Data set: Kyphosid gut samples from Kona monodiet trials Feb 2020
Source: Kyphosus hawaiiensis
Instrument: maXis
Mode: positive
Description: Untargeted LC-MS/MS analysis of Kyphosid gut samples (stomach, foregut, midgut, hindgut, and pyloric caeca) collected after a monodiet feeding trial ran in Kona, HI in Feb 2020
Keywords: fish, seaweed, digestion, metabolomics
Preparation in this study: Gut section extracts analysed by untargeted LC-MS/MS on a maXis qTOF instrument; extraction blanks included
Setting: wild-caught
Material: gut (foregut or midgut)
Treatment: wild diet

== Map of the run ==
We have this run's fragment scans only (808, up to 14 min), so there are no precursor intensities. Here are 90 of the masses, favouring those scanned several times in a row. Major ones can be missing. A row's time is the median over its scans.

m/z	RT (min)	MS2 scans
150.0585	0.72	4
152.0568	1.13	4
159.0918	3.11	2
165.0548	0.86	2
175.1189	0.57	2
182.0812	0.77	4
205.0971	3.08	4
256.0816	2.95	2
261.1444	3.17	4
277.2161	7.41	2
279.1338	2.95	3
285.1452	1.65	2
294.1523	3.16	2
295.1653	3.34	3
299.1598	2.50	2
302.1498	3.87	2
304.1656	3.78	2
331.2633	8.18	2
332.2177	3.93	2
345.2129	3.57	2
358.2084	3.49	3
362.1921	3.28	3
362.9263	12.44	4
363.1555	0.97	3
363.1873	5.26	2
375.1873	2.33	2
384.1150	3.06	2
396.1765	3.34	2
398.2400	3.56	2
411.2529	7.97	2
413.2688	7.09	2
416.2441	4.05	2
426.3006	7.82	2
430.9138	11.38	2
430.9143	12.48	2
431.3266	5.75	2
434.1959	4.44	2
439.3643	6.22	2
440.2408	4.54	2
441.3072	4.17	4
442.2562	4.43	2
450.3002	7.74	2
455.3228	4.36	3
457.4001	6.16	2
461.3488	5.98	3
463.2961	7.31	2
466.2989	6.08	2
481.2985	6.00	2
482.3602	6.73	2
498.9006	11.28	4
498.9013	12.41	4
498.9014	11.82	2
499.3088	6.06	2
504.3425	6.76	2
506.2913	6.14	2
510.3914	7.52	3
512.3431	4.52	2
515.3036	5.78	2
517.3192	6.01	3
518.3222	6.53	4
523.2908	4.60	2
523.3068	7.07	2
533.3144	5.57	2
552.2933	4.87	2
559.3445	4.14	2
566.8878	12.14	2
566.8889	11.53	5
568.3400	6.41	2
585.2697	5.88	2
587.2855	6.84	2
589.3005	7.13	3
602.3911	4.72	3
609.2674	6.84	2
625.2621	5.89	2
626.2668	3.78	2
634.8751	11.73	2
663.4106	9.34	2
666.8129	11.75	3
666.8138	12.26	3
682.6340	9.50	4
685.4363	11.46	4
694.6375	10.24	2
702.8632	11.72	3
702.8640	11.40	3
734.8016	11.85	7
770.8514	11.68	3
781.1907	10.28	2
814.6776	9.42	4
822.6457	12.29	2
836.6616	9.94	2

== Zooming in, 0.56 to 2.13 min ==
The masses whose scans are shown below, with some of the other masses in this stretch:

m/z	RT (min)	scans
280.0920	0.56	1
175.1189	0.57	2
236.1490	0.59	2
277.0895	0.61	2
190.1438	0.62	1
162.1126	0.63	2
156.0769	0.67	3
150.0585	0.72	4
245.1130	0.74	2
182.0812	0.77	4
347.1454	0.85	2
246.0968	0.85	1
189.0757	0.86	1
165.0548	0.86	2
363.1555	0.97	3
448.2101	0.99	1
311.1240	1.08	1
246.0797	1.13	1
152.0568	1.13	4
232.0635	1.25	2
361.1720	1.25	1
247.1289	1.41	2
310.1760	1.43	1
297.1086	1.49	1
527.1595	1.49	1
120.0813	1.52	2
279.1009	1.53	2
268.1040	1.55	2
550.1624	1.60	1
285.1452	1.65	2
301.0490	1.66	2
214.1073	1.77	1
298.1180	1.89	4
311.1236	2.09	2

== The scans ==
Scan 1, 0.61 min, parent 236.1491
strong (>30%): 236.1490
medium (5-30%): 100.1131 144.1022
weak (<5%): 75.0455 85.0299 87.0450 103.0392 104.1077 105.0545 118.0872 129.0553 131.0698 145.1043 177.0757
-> Precursor loses C5H8O4 to 104.1077. Assigned ions: 144.1022 C7H14NO2+, 118.0872 C5H12NO2+, 100.1131 C6H14N+, 87.0450 C4H7O2+. Tentative composition C10H22NO5+.
Chance of each structure for C10H22NO5 [M]+: C[N+](C)(C)CC(O)CC(=O)OCC(O)CO (in silico): 0.10; something else: 0.90

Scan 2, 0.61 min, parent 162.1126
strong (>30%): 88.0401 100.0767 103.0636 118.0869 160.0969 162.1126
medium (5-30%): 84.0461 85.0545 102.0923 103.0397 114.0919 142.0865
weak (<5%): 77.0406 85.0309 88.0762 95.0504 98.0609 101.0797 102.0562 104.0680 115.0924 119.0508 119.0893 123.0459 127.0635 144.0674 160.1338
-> Assigned product ions: 118.0869 C5H12NO2+, 114.0919 C6H12NO+, 100.0767 C5H10NO+, 88.0401 C3H6NO2+. The ion is C7H16NO3+.

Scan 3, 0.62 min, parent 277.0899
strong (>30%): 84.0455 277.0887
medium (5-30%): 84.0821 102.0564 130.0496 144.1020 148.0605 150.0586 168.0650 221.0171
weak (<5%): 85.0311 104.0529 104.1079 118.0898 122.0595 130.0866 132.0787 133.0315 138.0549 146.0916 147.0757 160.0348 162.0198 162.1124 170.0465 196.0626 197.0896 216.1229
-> Low-mass fragments fit 138.0549 C7H8NO2+, 130.0866 C6H12NO2+.

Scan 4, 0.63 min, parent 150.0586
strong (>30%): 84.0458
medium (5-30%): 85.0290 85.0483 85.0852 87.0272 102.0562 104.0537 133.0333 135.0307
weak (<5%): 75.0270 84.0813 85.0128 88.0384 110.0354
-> Precursor loses NH3 to 133.0333, CH2O2 to 104.0537, CH4S to 102.0562. Tentative composition C5H12NO2S+. This scan alone may not settle the call.

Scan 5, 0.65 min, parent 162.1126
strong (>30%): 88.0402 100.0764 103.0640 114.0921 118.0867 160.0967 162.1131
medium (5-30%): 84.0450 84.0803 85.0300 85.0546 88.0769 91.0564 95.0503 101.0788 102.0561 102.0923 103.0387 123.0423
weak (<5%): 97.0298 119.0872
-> Precursor loses C3H9N to 103.0387, C2H4O2 to 102.0923. The ion is C7H16NO3+.

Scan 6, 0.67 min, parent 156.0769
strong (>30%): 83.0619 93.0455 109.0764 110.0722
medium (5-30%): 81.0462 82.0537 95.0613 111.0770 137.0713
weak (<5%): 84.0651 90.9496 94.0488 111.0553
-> Putatively histidine (C6H9N3O2, [M+H]+): NC(Cc1cnc[nH]1)C(=O)O. Class: Organic acids and derivatives > Carboxylic acids and derivatives.

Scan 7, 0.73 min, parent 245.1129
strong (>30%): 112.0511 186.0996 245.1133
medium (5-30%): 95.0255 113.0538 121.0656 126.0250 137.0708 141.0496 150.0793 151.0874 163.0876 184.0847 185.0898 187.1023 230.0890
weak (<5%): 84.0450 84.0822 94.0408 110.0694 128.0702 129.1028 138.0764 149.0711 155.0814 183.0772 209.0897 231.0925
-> Fragments: 163.0876 C9H11N2O+, 151.0874 C8H11N2O+, 137.0708 C7H9N2O+, 121.0656 C8H9O+. Tentative composition C10H17N2O5+.

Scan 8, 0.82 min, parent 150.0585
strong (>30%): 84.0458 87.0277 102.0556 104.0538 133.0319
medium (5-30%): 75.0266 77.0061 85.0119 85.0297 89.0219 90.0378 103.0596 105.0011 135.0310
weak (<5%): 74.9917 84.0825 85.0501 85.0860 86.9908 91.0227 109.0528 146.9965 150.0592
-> Precursor loses NH3 to 133.0319, C2H7N to 105.0011, CH2O2 to 104.0538, CH4S to 102.0556. Likely formula C5H11NO2S ([M+H]+, ion C5H12NO2S+). This scan alone may not settle the call.
Chance of each structure for C5H11NO2S [M+H]+: Methionine, CSCCC(N)C(=O)O: 0.30; 4-amino-4-methylsulfanylbutanoic acid, CSC(N)CCC(=O)O: 0.04; something else: 0.66

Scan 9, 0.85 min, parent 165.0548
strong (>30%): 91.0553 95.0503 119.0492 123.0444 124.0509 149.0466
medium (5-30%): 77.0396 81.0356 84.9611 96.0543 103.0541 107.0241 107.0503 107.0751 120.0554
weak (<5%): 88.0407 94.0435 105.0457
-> Precursor loses C2H2O to 123.0444, CH2O2 to 119.0492, C2H2O3 to 91.0553. Tentative composition C9H9O3+. This scan alone may not settle the call.

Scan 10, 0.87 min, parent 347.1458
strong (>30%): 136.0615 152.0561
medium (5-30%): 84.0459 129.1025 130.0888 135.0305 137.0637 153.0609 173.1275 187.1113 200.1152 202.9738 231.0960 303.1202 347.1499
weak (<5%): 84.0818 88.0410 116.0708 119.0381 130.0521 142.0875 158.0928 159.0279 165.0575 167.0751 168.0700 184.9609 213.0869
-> [M+H]+ of C14H22N2O8; best candidate, uncertain: Porphyra-334, COC1=C(NC(C(=O)O)C(C)O)CC(O)(CO)CC1=NCC(=O)O. Likely class: Carboxylic acids and derivatives. This scan alone may not settle the call.
Chance of each structure for C14H22N2O8 [M+H]+: Porphyra-334, COC1=C(NC(C(=O)O)C(C)O)CC(O)(CO)CC1=NCC(=O)O: 0.67; something else: 0.33

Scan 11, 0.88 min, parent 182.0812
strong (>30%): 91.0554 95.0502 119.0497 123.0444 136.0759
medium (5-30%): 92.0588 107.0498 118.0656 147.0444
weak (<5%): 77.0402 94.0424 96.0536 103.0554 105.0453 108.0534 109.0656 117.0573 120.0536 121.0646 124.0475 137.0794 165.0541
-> [M+H]+, C9H11NO3, NC(Cc1ccc(O)cc1)C(=O)O, Tyrosine [level 2]. Class: Organic acids and derivatives / Carboxylic acids and derivatives.

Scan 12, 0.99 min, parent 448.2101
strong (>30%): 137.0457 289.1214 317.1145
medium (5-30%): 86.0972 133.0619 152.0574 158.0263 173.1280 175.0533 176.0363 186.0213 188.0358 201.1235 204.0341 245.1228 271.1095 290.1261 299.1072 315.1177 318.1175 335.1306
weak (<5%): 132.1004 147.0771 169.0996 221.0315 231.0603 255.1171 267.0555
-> Low-mass fragments fit 137.0457 C5H5N4O+, 86.0972 C5H12N+.

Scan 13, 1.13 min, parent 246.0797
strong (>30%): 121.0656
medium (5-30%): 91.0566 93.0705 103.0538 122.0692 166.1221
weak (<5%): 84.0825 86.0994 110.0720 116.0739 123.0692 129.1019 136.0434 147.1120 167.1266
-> Likely formula C10H15NO4S ([M+H]+, ion C10H16NO4S+). Likely class: Organic sulfuric acids and derivatives. This scan alone may not settle the call.
Chance of each structure for C10H15NO4S [M+H]+: CN(C)CCc1ccc(OS(=O)(=O)O)cc1 (in silico): 0.19; something else: 0.81

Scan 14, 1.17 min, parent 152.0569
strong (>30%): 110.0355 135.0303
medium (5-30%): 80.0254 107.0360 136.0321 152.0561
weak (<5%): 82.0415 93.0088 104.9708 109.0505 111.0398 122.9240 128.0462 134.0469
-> Peaks explained: 135.0303 C5H3N4O+, 134.0469 C5H4N5+, 110.0355 C4H4N3O+, 109.0505 C4H5N4+. [M+H]+ of guanine (C5H5N5O); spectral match. Nc1nc(=O)c2[nH]cnc2[nH]1 Could also be Isoguanine (Nc1nc(=O)[nH]c2nc[nH]c12). (Imidazopyrimidines)

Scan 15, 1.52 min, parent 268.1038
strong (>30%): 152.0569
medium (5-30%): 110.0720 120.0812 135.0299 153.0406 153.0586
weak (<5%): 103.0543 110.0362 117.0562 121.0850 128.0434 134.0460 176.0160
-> Diagnostic: 152.0569 protonated guanine. Formula C10H13N5O4, ion [M+H]+. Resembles 2'-Deoxyguanosine (Nc1nc(=O)c2ncn(C3CC(O)C(CO)O3)c2[nH]1) but not peak for peak; possibly an isomer. Class: Nucleosides, nucleotides, and analogues / Purine nucleosides.

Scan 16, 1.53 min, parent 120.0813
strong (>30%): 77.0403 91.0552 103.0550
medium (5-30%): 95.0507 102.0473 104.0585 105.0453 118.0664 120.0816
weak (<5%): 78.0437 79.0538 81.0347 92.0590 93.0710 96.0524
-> Peaks explained: 103.0550 C8H7+, 91.0552 C7H7+. The ion is C8H10N+. May be an in-source fragment.

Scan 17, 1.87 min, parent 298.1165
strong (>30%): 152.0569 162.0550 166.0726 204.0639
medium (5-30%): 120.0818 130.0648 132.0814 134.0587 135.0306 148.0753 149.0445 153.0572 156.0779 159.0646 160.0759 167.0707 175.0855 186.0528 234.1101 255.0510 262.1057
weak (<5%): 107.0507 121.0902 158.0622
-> Low-mass fragments fit 166.0726 C6H8N5O+, 135.0306 C5H3N4O+, 132.0814 C9H10N+, 130.0648 C9H8N+.

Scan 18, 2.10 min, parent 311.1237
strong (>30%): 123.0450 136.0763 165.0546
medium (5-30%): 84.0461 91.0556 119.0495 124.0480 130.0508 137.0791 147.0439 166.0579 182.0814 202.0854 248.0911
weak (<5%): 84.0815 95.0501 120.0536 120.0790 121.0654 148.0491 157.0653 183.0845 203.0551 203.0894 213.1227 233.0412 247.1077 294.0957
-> Assigned ions: 182.0814 C9H12NO3+, 165.0546 C9H9O3+, 147.0439 C9H7O2+, 136.0763 C8H10NO+, 123.0450 C7H7O2+, 119.0495 C8H7O+. Level 2: Glutamyltyrosine | C14H18N2O6 | [M+H]+ | NC(CCC(=O)NC(Cc1ccc(O)cc1)C(=O)O)C(=O)O. (Organic acids and derivatives / Carboxylic acids and derivatives)

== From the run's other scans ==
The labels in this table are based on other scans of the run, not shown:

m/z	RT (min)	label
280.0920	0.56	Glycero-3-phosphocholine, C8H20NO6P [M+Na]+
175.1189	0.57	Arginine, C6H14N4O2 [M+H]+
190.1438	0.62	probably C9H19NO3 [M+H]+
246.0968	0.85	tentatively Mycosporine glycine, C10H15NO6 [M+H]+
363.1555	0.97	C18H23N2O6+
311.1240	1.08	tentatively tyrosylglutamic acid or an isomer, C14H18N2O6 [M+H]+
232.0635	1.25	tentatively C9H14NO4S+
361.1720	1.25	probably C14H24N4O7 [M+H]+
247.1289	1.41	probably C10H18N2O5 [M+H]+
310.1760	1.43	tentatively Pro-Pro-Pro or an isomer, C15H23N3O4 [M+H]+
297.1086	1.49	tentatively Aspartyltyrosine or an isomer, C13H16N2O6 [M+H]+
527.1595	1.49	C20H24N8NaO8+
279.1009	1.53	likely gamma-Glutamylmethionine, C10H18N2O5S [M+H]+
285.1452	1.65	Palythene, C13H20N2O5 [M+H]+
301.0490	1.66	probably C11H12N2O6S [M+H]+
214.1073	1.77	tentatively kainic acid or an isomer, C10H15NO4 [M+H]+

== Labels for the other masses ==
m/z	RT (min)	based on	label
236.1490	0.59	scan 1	tentatively C10H22NO5+
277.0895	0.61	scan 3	unassigned
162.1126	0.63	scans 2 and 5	C7H16NO3+
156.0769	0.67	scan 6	putatively histidine, C6H9N3O2 [M+H]+
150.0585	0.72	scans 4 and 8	probably C5H11NO2S [M+H]+
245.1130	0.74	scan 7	tentatively C10H17N2O5+
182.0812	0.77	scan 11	putatively Tyrosine, C9H11NO3 [M+H]+
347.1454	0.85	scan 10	tentatively Porphyra-334, C14H22N2O8 [M+H]+
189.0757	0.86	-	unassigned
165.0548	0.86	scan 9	tentatively C9H9O3+
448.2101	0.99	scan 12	unassigned
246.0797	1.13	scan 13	probably C10H15NO4S [M+H]+
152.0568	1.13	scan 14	putatively guanine or an isomer, C5H5N5O [M+H]+
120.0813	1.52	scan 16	C8H10N+
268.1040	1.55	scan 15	tentatively 2'-Deoxyguanosine or an isomer, C10H13N5O4 [M+H]+
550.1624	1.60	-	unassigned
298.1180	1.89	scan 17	unassigned
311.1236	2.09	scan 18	putatively Glutamyltyrosine, C14H18N2O6 [M+H]+